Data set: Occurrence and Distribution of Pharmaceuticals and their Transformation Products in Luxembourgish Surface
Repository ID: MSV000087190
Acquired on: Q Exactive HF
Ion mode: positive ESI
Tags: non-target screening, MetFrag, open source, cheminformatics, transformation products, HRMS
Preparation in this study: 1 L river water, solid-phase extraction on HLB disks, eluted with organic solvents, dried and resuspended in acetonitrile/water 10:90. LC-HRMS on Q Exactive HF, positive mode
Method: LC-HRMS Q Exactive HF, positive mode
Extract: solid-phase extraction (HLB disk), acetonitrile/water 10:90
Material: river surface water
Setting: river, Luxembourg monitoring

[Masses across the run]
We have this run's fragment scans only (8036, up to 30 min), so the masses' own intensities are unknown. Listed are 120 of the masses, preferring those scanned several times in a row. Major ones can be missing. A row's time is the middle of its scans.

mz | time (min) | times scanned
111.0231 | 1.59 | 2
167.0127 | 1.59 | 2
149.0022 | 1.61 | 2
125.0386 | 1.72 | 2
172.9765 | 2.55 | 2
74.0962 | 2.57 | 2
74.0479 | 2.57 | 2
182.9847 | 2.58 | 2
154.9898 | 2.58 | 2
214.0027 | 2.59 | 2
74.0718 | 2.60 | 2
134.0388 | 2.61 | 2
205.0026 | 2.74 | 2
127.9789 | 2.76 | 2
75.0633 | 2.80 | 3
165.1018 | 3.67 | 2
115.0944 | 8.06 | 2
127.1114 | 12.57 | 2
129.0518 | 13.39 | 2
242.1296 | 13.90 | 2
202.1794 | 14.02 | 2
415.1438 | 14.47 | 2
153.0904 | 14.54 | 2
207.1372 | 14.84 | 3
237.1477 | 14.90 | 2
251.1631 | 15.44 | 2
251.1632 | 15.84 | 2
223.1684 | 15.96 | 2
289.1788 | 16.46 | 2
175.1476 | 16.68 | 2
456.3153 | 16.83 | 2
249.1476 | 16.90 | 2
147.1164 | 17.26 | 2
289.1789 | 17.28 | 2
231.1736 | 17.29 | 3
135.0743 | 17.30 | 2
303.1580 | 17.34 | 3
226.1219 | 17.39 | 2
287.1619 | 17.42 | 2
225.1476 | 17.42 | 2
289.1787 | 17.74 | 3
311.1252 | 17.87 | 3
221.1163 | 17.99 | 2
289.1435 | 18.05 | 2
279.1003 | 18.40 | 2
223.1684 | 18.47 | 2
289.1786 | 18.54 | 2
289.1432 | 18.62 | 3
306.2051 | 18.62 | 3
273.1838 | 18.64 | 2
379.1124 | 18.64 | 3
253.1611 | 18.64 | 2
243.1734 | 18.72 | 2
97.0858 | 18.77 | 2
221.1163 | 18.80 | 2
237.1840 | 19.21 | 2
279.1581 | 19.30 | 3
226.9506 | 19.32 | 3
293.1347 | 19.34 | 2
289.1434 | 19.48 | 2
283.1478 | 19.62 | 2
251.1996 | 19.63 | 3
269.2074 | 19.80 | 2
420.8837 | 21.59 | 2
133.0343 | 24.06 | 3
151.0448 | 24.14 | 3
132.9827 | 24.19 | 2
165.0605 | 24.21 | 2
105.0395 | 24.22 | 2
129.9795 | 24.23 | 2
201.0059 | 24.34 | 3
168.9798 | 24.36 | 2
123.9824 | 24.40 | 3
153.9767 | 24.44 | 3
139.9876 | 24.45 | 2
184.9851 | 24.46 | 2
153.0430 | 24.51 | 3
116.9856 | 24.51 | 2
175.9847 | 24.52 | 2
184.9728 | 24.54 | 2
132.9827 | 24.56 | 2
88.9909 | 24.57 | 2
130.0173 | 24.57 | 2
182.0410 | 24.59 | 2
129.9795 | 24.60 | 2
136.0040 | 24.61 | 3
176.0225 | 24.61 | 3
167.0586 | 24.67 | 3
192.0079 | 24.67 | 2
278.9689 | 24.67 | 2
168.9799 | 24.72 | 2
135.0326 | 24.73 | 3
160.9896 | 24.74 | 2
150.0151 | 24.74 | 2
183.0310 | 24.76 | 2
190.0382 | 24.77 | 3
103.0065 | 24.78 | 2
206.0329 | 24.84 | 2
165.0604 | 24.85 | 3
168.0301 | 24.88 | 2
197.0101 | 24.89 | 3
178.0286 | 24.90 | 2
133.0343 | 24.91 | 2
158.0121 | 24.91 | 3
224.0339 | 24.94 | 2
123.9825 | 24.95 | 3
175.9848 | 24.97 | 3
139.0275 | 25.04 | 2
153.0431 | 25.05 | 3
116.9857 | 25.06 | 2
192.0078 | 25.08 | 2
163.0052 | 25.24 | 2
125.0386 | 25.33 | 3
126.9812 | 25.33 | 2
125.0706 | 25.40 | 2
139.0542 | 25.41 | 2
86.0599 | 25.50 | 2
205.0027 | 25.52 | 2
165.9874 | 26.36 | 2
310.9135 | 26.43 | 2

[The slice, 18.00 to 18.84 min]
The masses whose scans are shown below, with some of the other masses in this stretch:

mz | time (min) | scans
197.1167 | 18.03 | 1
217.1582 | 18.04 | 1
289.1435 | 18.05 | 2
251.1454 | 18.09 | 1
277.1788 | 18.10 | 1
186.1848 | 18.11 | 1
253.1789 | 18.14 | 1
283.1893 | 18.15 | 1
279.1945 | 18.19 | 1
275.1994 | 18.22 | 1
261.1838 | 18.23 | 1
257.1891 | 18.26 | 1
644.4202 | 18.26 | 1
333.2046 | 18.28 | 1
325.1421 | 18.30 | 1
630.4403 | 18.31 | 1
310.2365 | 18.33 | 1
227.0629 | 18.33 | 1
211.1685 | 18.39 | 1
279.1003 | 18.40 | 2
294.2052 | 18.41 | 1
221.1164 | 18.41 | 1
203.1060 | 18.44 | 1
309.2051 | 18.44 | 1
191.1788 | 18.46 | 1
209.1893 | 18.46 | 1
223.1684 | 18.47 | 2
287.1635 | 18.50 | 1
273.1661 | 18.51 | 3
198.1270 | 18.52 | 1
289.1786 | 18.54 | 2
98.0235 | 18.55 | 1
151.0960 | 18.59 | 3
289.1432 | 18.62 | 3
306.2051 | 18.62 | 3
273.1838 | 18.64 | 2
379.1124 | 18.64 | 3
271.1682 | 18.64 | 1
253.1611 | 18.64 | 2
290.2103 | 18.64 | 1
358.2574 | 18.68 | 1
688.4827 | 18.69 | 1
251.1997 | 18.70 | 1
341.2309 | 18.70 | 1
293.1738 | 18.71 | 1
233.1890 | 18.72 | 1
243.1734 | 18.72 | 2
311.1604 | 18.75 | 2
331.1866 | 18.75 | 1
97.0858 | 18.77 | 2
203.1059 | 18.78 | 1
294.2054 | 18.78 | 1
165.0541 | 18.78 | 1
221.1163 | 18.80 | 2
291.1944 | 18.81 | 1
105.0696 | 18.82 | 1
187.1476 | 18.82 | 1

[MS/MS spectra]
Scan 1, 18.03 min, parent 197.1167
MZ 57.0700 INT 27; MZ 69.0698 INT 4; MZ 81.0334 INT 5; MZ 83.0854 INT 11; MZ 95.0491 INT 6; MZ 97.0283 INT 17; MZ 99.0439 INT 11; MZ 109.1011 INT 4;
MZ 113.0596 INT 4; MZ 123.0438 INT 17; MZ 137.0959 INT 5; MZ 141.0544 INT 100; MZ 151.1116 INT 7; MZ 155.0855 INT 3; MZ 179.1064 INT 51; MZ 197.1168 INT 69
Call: The ion is C11H17O3+.
Annotated peaks:
- m/z 57.0700 C4H9+
- m/z 81.0334 C5H5O+
- m/z 83.0854 C6H11+
- m/z 95.0491 C6H7O+
- m/z 97.0283 C5H5O2+
- m/z 99.0439 C5H7O2+
- m/z 113.0596 C6H9O2+
- m/z 123.0438 C7H7O2+
- m/z 137.0959 C9H13O+
- m/z 141.0544 C7H9O3+
- m/z 151.1116 C10H15O+
- m/z 179.1064 C11H15O2+
- m/z 197.1168 precursor

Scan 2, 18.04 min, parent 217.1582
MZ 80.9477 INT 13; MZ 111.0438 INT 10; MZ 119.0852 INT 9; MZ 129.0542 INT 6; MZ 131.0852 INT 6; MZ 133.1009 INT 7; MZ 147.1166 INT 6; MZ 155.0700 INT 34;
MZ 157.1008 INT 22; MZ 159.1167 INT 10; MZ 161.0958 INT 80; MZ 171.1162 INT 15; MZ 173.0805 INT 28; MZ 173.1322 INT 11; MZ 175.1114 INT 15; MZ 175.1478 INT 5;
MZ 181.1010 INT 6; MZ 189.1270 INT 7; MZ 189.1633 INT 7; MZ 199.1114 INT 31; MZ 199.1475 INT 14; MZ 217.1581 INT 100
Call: The ion is C15H21O+.
Annotated peaks:
- m/z 119.0852 C9H11+
- m/z 131.0852 C10H11+
- m/z 133.1009 C10H13+
- m/z 147.1166 C11H15+
- m/z 157.1008 C12H13+
- m/z 159.1167 C12H15+
- m/z 161.0958 C11H13O+
- m/z 171.1162 C13H15+
- m/z 173.1322 C13H17+
- m/z 175.1114 C12H15O+
- m/z 175.1478 C13H19+
- m/z 189.1270 C13H17O+
- m/z 189.1633 C14H21+
- m/z 199.1475 C15H19+
- m/z 217.1581 precursor

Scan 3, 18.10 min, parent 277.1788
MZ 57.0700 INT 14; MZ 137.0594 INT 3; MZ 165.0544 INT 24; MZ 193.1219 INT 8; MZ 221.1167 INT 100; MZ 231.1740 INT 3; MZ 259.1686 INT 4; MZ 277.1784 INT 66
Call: The ion is C17H25O3+.
Annotated peaks:
- m/z 57.0700 C4H9+
- m/z 165.0544 C9H9O3+
- m/z 193.1219 C12H17O2+
- m/z 221.1167 C13H17O3+
- m/z 259.1686 C17H23O2+
- m/z 277.1784 precursor

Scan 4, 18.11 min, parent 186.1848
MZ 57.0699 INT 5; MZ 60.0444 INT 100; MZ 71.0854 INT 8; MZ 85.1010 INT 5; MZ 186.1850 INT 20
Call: Likely formula C11H23NO ([M+H]+, ion C11H24NO+).
Annotated peaks:
- m/z 57.0699 C4H9+
- m/z 60.0444 C2H6NO+
- m/z 71.0854 C5H11+
- m/z 85.1010 C6H13+
- m/z 186.1850 precursor

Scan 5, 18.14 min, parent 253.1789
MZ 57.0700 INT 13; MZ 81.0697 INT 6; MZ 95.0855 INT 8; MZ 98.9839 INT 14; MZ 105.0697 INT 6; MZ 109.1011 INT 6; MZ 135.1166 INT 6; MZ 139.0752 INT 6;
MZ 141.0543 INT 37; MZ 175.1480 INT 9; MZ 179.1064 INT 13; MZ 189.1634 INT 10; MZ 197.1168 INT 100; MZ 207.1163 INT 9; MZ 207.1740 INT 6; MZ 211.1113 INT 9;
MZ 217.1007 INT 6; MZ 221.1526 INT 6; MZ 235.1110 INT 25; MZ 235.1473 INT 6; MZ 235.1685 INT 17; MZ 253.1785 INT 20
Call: Likely formula C15H24O3 ([M+H]+, ion C15H25O3+).
Annotated peaks:
- m/z 57.0700 C4H9+
- m/z 81.0697 C6H9+
- m/z 95.0855 C7H11+
- m/z 105.0697 C8H9+
- m/z 109.1011 C8H13+
- m/z 135.1166 C10H15+
- m/z 139.0752 C8H11O2+
- m/z 141.0543 C7H9O3+
- m/z 175.1480 C13H19+
- m/z 179.1064 C11H15O2+
- m/z 189.1634 C14H21+
- m/z 197.1168 C11H17O3+
- m/z 207.1740 C14H23O+
- m/z 221.1526 C14H21O2+
- m/z 235.1685 C15H23O2+
- m/z 253.1785 precursor

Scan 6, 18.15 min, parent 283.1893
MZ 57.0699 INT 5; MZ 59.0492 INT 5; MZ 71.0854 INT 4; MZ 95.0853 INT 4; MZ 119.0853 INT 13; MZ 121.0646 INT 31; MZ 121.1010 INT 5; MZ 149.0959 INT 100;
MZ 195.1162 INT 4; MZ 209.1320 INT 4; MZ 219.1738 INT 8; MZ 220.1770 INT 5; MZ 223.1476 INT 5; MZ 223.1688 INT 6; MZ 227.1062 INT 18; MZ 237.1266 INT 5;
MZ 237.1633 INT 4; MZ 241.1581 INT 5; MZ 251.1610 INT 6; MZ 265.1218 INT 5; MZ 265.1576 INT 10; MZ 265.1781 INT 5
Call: The ion is C16H27O4+. Another ion of the same compound would help confirm this.
Annotated peaks:
- m/z 57.0699 C4H9+
- m/z 59.0492 C3H7O+
- m/z 71.0854 C5H11+
- m/z 119.0853 C9H11+
- m/z 121.0646 C8H9O+
- m/z 121.1010 C9H13+
- m/z 149.0959 C10H13O+
- m/z 219.1738 C15H23O+
- m/z 223.1688 C14H23O2+
- m/z 265.1781 C16H25O3+

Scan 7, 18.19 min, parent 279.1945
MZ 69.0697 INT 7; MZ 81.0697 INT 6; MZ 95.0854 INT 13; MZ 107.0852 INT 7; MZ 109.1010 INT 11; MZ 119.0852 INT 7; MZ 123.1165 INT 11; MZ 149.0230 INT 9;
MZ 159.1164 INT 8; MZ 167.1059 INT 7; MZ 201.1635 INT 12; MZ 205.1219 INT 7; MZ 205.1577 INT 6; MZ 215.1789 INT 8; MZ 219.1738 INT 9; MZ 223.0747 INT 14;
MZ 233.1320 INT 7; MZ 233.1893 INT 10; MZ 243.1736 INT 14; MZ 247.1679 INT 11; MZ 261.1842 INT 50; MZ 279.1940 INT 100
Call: The ion is C17H27O3+.
Annotated peaks:
- m/z 69.0697 C5H9+
- m/z 81.0697 C6H9+
- m/z 95.0854 C7H11+
- m/z 107.0852 C8H11+
- m/z 109.1010 C8H13+
- m/z 119.0852 C9H11+
- m/z 123.1165 C9H15+
- m/z 159.1164 C12H15+
- m/z 167.1059 C10H15O2+
- m/z 201.1635 C15H21+
- m/z 205.1219 C13H17O2+
- m/z 205.1577 C14H21O+
- m/z 215.1789 C16H23+
- m/z 219.1738 C15H23O+
- m/z 233.1893 C16H25O+
- m/z 243.1736 C17H23O+
- m/z 247.1679 C16H23O2+
- m/z 261.1842 C17H25O2+
- m/z 279.1940 precursor

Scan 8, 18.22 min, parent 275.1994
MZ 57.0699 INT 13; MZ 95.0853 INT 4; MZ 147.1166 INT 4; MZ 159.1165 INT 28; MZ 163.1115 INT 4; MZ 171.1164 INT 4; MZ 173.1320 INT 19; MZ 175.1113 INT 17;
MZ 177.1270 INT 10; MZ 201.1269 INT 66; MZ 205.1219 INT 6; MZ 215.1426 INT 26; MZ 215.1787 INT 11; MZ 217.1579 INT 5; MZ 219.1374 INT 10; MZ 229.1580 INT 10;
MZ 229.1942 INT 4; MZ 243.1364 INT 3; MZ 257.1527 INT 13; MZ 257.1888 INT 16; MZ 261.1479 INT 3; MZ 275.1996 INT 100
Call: The ion is C18H27O2+.
Annotated peaks:
- m/z 57.0699 C4H9+
- m/z 95.0853 C7H11+
- m/z 147.1166 C11H15+
- m/z 159.1165 C12H15+
- m/z 163.1115 C11H15O+
- m/z 171.1164 C13H15+
- m/z 173.1320 C13H17+
- m/z 175.1113 C12H15O+
- m/z 177.1270 C12H17O+
- m/z 201.1269 C14H17O+
- m/z 205.1219 C13H17O2+
- m/z 215.1426 C15H19O+
- m/z 215.1787 C16H23+
- m/z 217.1579 C15H21O+
- m/z 219.1374 C14H19O2+
- m/z 229.1580 C16H21O+
- m/z 229.1942 C17H25+
- m/z 257.1888 C18H25O+
- m/z 275.1996 precursor

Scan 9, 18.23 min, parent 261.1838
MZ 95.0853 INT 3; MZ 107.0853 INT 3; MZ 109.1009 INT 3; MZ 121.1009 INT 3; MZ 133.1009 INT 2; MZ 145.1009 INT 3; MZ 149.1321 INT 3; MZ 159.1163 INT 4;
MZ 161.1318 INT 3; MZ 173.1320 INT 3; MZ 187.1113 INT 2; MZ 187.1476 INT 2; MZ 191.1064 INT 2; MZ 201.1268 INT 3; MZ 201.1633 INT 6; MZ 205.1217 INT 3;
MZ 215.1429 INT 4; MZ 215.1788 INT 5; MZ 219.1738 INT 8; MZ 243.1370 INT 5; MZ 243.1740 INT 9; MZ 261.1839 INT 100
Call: The ion is C17H25O2+.
Annotated peaks:
- m/z 95.0853 C7H11+
- m/z 107.0853 C8H11+
- m/z 109.1009 C8H13+
- m/z 121.1009 C9H13+
- m/z 133.1009 C10H13+
- m/z 145.1009 C11H13+
- m/z 149.1321 C11H17+
- m/z 159.1163 C12H15+
- m/z 161.1318 C12H17+
- m/z 173.1320 C13H17+
- m/z 187.1113 C13H15O+
- m/z 187.1476 C14H19+
- m/z 191.1064 C12H15O2+
- m/z 201.1268 C14H17O+
- m/z 201.1633 C15H21+
- m/z 205.1217 C13H17O2+
- m/z 215.1429 C15H19O+
- m/z 215.1788 C16H23+
- m/z 219.1738 C15H23O+
- m/z 243.1740 C17H23O+
- m/z 261.1839 precursor

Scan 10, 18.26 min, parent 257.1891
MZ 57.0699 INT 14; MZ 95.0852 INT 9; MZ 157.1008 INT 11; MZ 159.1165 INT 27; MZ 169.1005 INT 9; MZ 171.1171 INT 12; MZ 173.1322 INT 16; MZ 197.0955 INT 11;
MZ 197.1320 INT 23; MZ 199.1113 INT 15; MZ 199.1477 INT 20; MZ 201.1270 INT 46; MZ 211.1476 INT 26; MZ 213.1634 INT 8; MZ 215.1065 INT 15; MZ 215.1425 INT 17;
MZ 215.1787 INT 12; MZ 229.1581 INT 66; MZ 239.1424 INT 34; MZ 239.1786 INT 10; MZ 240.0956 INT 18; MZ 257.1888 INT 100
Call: The ion is C18H25O+.
Annotated peaks:
- m/z 57.0699 C4H9+
- m/z 95.0852 C7H11+
- m/z 157.1008 C12H13+
- m/z 159.1165 C12H15+
- m/z 169.1005 C13H13+
- m/z 171.1171 C13H15+
- m/z 173.1322 C13H17+
- m/z 197.1320 C15H17+
- m/z 199.1113 C14H15O+
- m/z 199.1477 C15H19+
- m/z 201.1270 C14H17O+
- m/z 211.1476 C16H19+
- m/z 213.1634 C16H21+
- m/z 215.1425 C15H19O+
- m/z 215.1787 C16H23+
- m/z 229.1581 C16H21O+
- m/z 239.1786 C18H23+
- m/z 257.1888 precursor

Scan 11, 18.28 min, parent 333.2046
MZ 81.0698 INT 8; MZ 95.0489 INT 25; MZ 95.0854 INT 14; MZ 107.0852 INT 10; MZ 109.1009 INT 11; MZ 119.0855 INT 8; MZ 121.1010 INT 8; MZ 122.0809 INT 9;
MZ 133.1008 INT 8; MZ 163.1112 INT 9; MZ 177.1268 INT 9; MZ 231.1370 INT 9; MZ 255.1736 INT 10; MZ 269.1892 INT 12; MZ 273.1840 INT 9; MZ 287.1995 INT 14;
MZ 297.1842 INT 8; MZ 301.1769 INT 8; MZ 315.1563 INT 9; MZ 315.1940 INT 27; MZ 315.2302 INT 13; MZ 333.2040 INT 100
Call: The ion is C20H29O4+.
Annotated peaks:
- m/z 81.0698 C6H9+
- m/z 95.0489 C6H7O+
- m/z 95.0854 C7H11+
- m/z 107.0852 C8H11+
- m/z 109.1009 C8H13+
- m/z 119.0855 C9H11+
- m/z 121.1010 C9H13+
- m/z 133.1008 C10H13+
- m/z 163.1112 C11H15O+
- m/z 177.1268 C12H17O+
- m/z 231.1370 C15H19O2+
- m/z 255.1736 C18H23O+
- m/z 269.1892 C19H25O+
- m/z 273.1840 C18H25O2+
- m/z 287.1995 C19H27O2+
- m/z 297.1842 C20H25O2+
- m/z 315.1940 C20H27O3+
- m/z 333.2040 precursor

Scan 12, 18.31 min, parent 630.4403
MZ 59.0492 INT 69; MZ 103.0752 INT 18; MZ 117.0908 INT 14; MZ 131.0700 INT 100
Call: Likely formula C30H60O12 ([M+NH4]+, ion C30H64NO12+).
Structure candidates for C30H60O12 [M+NH4]+, most likely first:
- CC(O)COC(C)COC(C)COC(C)COC(C)COC(C)COC(C)COC(C)COC(C)COC(C)C(=O)O (in silico) (11%)
- CC(O)COC(C)COC(C)COC(C)COC(C)COC(C)COC(C)COC(C)COC(C)COCCC(=O)O (4%)
- none of these (85%)
Annotated peaks:
- m/z 59.0492 C3H7O+
- m/z 103.0752 C5H11O2+
- m/z 117.0908 C6H13O2+
- m/z 131.0700 C6H11O3+

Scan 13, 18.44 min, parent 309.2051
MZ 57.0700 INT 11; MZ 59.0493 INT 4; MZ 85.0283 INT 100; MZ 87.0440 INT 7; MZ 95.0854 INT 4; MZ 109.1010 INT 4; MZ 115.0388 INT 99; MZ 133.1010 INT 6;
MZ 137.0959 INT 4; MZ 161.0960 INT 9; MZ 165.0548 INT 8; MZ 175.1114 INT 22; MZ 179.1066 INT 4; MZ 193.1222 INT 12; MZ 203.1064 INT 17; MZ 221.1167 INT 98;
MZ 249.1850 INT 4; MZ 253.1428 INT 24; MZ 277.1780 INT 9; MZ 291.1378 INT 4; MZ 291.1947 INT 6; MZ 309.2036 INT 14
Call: The ion is C18H29O4+.
Annotated peaks:
- m/z 57.0700 C4H9+
- m/z 59.0493 C3H7O+
- m/z 85.0283 C4H5O2+
- m/z 87.0440 C4H7O2+
- m/z 115.0388 C5H7O3+
- m/z 133.1010 C10H13+
- m/z 161.0960 C11H13O+
- m/z 165.0548 C9H9O3+
- m/z 175.1114 C12H15O+
- m/z 193.1222 C12H17O2+
- m/z 221.1167 C13H17O3+
- m/z 249.1850 C16H25O2+
- m/z 253.1428 C14H21O4+
- m/z 277.1780 C17H25O3+
- m/z 291.1947 C18H27O3+
- m/z 309.2036 precursor

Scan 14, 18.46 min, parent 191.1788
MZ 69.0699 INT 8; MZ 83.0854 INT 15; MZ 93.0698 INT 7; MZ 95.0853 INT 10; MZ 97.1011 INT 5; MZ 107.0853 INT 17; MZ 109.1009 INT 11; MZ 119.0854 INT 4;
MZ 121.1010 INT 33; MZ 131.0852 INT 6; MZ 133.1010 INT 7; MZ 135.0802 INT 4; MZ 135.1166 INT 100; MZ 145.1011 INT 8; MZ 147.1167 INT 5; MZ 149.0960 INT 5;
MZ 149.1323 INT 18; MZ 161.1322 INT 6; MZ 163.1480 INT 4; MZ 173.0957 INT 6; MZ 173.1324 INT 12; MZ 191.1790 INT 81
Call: The ion is C14H23+.
Annotated peaks:
- m/z 69.0699 C5H9+
- m/z 83.0854 C6H11+
- m/z 93.0698 C7H9+
- m/z 95.0853 C7H11+
- m/z 97.1011 C7H13+
- m/z 107.0853 C8H11+
- m/z 109.1009 C8H13+
- m/z 119.0854 C9H11+
- m/z 121.1010 C9H13+
- m/z 133.1010 C10H13+
- m/z 135.1166 C10H15+
- m/z 147.1167 C11H15+
- m/z 149.1323 C11H17+
- m/z 161.1322 C12H17+
- m/z 191.1790 precursor

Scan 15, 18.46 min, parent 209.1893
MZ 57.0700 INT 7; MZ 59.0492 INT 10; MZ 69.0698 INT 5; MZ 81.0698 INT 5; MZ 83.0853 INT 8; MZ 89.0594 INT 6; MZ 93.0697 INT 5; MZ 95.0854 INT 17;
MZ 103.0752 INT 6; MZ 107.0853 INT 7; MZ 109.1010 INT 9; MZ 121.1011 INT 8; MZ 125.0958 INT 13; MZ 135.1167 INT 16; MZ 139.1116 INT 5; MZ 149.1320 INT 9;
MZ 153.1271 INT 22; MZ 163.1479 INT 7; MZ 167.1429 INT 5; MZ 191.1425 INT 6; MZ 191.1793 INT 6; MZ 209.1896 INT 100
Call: The ion is C14H25O+.
Annotated peaks:
- m/z 57.0700 C4H9+
- m/z 59.0492 C3H7O+
- m/z 69.0698 C5H9+
- m/z 81.0698 C6H9+
- m/z 83.0853 C6H11+
- m/z 93.0697 C7H9+
- m/z 95.0854 C7H11+
- m/z 107.0853 C8H11+
- m/z 109.1010 C8H13+
- m/z 121.1011 C9H13+
- m/z 125.0958 C8H13O+
- m/z 135.1167 C10H15+
- m/z 139.1116 C9H15O+
- m/z 149.1320 C11H17+
- m/z 153.1271 C10H17O+
- m/z 163.1479 C12H19+
- m/z 167.1429 C11H19O+
- m/z 191.1793 C14H23+
- m/z 209.1896 precursor

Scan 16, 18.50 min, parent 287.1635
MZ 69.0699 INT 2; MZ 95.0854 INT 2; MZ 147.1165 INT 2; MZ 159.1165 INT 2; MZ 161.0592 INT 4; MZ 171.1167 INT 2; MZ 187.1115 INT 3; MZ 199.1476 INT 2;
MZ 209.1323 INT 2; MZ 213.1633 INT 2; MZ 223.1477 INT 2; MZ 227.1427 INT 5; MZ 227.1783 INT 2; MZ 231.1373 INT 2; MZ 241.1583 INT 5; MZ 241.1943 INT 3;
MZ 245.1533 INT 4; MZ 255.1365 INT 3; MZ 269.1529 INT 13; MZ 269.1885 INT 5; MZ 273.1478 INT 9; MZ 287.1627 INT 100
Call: Ion formula probably C18H23O3+.
Annotated peaks:
- m/z 69.0699 C5H9+
- m/z 95.0854 C7H11+
- m/z 147.1165 C11H15+
- m/z 159.1165 C12H15+
- m/z 161.0592 C10H9O2+
- m/z 171.1167 C13H15+
- m/z 187.1115 C13H15O+
- m/z 199.1476 C15H19+
- m/z 209.1323 C16H17+
- m/z 213.1633 C16H21+
- m/z 223.1477 C17H19+
- m/z 227.1427 C16H19O+
- m/z 231.1373 C15H19O2+
- m/z 241.1583 C17H21O+
- m/z 245.1533 C16H21O2+
- m/z 255.1365 C17H19O2+
- m/z 269.1529 C18H21O2+
- m/z 273.1478 C17H21O3+
- m/z 287.1627 precursor

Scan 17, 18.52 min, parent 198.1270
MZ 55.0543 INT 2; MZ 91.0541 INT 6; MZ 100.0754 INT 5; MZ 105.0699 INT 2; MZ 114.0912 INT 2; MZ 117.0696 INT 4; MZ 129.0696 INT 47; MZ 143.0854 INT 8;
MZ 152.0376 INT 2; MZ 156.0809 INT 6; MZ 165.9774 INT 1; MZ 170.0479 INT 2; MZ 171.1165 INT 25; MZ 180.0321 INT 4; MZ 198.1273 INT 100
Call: The ion is C14H16N+.
Annotated peaks:
- m/z 91.0541 C7H7+
- m/z 117.0696 C9H9+
- m/z 129.0696 C10H9+
- m/z 143.0854 C11H11+
- m/z 156.0809 C11H10N+
- m/z 171.1165 C13H15+
- m/z 198.1273 precursor

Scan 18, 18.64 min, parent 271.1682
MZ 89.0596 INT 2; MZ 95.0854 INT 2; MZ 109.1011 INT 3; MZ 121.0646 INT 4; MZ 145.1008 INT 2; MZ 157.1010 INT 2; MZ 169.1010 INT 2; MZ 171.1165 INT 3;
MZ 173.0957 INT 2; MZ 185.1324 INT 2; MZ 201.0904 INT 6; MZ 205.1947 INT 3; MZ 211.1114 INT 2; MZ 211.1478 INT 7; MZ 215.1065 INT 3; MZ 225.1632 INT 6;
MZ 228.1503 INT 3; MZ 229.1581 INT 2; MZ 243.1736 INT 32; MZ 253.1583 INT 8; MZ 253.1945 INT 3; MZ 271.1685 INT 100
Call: The ion is C18H23O2+.
Annotated peaks:
- m/z 95.0854 C7H11+
- m/z 109.1011 C8H13+
- m/z 121.0646 C8H9O+
- m/z 145.1008 C11H13+
- m/z 157.1010 C12H13+
- m/z 169.1010 C13H13+
- m/z 171.1165 C13H15+
- m/z 173.0957 C12H13O+
- m/z 185.1324 C14H17+
- m/z 201.0904 C13H13O2+
- m/z 211.1114 C15H15O+
- m/z 211.1478 C16H19+
- m/z 215.1065 C14H15O2+
- m/z 225.1632 C17H21+
- m/z 228.1503 C16H20O+•
- m/z 229.1581 C16H21O+
- m/z 243.1736 C17H23O+
- m/z 253.1583 C18H21O+
- m/z 271.1685 precursor

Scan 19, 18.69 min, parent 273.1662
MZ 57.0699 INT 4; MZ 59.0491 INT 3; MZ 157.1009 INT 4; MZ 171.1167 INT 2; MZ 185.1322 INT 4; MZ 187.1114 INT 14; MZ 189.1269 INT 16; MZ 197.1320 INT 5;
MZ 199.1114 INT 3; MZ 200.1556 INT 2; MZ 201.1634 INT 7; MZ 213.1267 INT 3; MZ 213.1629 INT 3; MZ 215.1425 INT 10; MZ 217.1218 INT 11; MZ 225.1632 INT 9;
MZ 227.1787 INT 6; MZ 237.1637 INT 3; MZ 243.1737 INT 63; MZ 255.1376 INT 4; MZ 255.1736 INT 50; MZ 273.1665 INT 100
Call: Neutral losses: CH4S to 225.1632. Low-mass fragments fit 157.1009 C12H13+, 57.0699 C4H9+. No confident formula. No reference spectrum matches.

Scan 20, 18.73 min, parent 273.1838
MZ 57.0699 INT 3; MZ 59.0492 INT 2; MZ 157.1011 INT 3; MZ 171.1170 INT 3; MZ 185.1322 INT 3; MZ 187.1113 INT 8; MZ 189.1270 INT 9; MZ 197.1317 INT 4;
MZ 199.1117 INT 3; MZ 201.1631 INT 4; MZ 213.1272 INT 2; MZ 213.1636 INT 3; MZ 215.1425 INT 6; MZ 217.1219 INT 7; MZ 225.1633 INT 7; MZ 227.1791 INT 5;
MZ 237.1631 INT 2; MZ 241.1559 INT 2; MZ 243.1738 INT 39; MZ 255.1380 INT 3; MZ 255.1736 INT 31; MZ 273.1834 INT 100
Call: The ion is C18H25O2+.
Annotated peaks:
- m/z 57.0699 C4H9+
- m/z 59.0492 C3H7O+
- m/z 157.1011 C12H13+
- m/z 171.1170 C13H15+
- m/z 185.1322 C14H17+
- m/z 187.1113 C13H15O+
- m/z 189.1270 C13H17O+
- m/z 197.1317 C15H17+
- m/z 199.1117 C14H15O+
- m/z 201.1631 C15H21+
- m/z 213.1636 C16H21+
- m/z 215.1425 C15H19O+
- m/z 217.1219 C14H17O2+
- m/z 225.1633 C17H21+
- m/z 227.1791 C17H23+
- m/z 237.1631 C18H21+
- m/z 243.1738 C17H23O+
- m/z 255.1736 C18H23O+
- m/z 273.1834 precursor

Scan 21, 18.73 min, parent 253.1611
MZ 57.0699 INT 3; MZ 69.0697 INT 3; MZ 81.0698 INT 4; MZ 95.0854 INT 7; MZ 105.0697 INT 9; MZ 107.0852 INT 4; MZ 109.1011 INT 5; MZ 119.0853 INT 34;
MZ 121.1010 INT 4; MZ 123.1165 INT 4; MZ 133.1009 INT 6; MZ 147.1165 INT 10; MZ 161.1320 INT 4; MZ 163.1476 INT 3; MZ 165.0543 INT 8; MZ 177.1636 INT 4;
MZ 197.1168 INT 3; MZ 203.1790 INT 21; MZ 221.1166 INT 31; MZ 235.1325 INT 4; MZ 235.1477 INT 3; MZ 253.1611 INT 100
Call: Ion formula probably C15H25OS+. This scan alone may not settle the call.
Annotated peaks:
- m/z 57.0699 C4H9+
- m/z 69.0697 C5H9+
- m/z 81.0698 C6H9+
- m/z 95.0854 C7H11+
- m/z 105.0697 C8H9+
- m/z 107.0852 C8H11+
- m/z 109.1011 C8H13+
- m/z 119.0853 C9H11+
- m/z 121.1010 C9H13+
- m/z 123.1165 C9H15+
- m/z 133.1009 C10H13+
- m/z 147.1165 C11H15+
- m/z 161.1320 C12H17+
- m/z 163.1476 C12H19+
- m/z 177.1636 C13H21+
- m/z 203.1790 C15H23+
- m/z 253.1611 precursor

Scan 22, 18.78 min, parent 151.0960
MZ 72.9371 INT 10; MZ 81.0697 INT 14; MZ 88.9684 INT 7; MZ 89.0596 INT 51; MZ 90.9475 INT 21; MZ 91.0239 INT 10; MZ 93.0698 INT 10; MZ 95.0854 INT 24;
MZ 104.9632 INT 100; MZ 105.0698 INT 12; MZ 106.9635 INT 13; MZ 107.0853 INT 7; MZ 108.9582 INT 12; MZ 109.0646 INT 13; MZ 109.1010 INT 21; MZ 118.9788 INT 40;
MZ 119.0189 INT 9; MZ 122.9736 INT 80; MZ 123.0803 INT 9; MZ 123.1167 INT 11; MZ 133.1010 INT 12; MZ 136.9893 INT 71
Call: Likely formula C6H14O4 ([M+H]+, ion C6H15O4+). Some main peaks are unassigned, so the spectrum may be mixed.

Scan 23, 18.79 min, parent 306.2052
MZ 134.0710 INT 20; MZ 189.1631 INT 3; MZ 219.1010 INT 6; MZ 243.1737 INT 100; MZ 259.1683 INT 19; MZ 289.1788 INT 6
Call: Likely formula C18H24O3 ([M+NH4]+, ion C18H28NO3+).
Annotated peaks:
- m/z 219.1010 C13H15O3+
- m/z 243.1737 C17H23O+
- m/z 259.1683 C17H23O2+
- m/z 289.1788 C18H25O3+

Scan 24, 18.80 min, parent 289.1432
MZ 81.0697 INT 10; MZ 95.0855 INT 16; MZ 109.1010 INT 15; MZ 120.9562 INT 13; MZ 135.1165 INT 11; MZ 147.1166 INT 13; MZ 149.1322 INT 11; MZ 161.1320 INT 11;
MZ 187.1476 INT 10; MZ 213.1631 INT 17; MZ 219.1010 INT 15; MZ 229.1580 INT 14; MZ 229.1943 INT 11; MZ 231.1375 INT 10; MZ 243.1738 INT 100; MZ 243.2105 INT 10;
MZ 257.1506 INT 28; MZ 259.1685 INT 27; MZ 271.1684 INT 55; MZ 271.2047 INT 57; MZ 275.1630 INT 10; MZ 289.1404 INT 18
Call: Low-mass fragments fit 161.1320 C12H17+, 149.1322 C11H17+, 147.1166 C11H15+, 135.1165 C10H15+, 109.1010 C8H13+, 95.0855 C7H11+, 81.0697 C6H9+. No confident formula. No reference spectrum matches.

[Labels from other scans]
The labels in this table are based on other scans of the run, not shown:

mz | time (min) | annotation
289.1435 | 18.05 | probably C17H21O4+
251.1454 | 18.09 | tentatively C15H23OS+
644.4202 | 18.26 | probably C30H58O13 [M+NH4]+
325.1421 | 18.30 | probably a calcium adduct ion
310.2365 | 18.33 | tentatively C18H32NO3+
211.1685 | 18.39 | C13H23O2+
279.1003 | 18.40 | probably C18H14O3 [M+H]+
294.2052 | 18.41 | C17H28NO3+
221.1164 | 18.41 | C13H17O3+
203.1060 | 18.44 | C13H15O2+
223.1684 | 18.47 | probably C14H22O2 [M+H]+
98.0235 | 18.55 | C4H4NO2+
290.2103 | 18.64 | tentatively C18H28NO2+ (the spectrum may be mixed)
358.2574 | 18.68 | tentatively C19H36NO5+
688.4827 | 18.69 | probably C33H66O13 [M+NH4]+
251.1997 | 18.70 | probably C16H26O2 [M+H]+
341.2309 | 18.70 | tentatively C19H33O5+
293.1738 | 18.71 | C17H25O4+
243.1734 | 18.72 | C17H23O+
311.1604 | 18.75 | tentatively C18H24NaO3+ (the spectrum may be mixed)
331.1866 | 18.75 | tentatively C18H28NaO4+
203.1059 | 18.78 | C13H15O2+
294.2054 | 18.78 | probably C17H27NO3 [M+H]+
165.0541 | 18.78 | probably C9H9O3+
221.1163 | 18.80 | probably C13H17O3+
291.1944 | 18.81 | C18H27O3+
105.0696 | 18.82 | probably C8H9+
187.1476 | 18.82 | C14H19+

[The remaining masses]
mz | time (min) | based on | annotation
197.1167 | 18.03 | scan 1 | C11H17O3+
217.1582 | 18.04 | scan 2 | C15H21O+
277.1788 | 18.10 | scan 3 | C17H25O3+
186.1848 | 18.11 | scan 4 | probably C11H23NO [M+H]+
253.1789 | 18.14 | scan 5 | probably C15H24O3 [M+H]+
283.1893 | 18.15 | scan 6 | probably C16H27O4+
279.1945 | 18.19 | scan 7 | C17H27O3+
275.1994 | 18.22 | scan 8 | C18H27O2+
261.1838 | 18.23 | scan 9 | C17H25O2+
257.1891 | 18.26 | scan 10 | C18H25O+
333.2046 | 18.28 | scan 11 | C20H29O4+
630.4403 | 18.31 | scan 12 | probably C30H60O12 [M+NH4]+
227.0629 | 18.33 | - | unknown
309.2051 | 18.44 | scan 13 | C18H29O4+
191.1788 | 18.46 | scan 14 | C14H23+
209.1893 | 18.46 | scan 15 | C14H25O+
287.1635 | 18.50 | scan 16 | tentatively C18H23O3+
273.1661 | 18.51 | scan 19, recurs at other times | unknown (perhaps background, or a peak's tail)
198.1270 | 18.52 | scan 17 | C14H16N+
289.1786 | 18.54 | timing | probably [M+H]+ of the molecule that gives 306.2051 (C18H24O3)
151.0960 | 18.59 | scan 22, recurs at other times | probably C6H14O4 [M+H]+ (the spectrum may be mixed) (perhaps background, or a peak's tail)
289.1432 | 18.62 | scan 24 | unknown
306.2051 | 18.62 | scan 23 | probably C18H24O3 [M+NH4]+
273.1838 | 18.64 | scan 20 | C18H25O2+
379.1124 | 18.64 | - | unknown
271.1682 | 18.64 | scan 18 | C18H23O2+
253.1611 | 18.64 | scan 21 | tentatively C15H25OS+
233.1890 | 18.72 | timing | probably [M+H-H2O]+ of the molecule that gives 251.1997 (C16H26O2)
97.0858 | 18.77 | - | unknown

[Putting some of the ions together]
- At 18.62 min, 2 masses probably come from one molecule, C18H24O3: 306.2051 [M+NH4]+ and 289.1786 [M+H]+.
- At 18.70 min, 2 masses probably come from one molecule, C16H26O2: 251.1997 [M+H]+ and 233.1890 [M+H-H2O]+.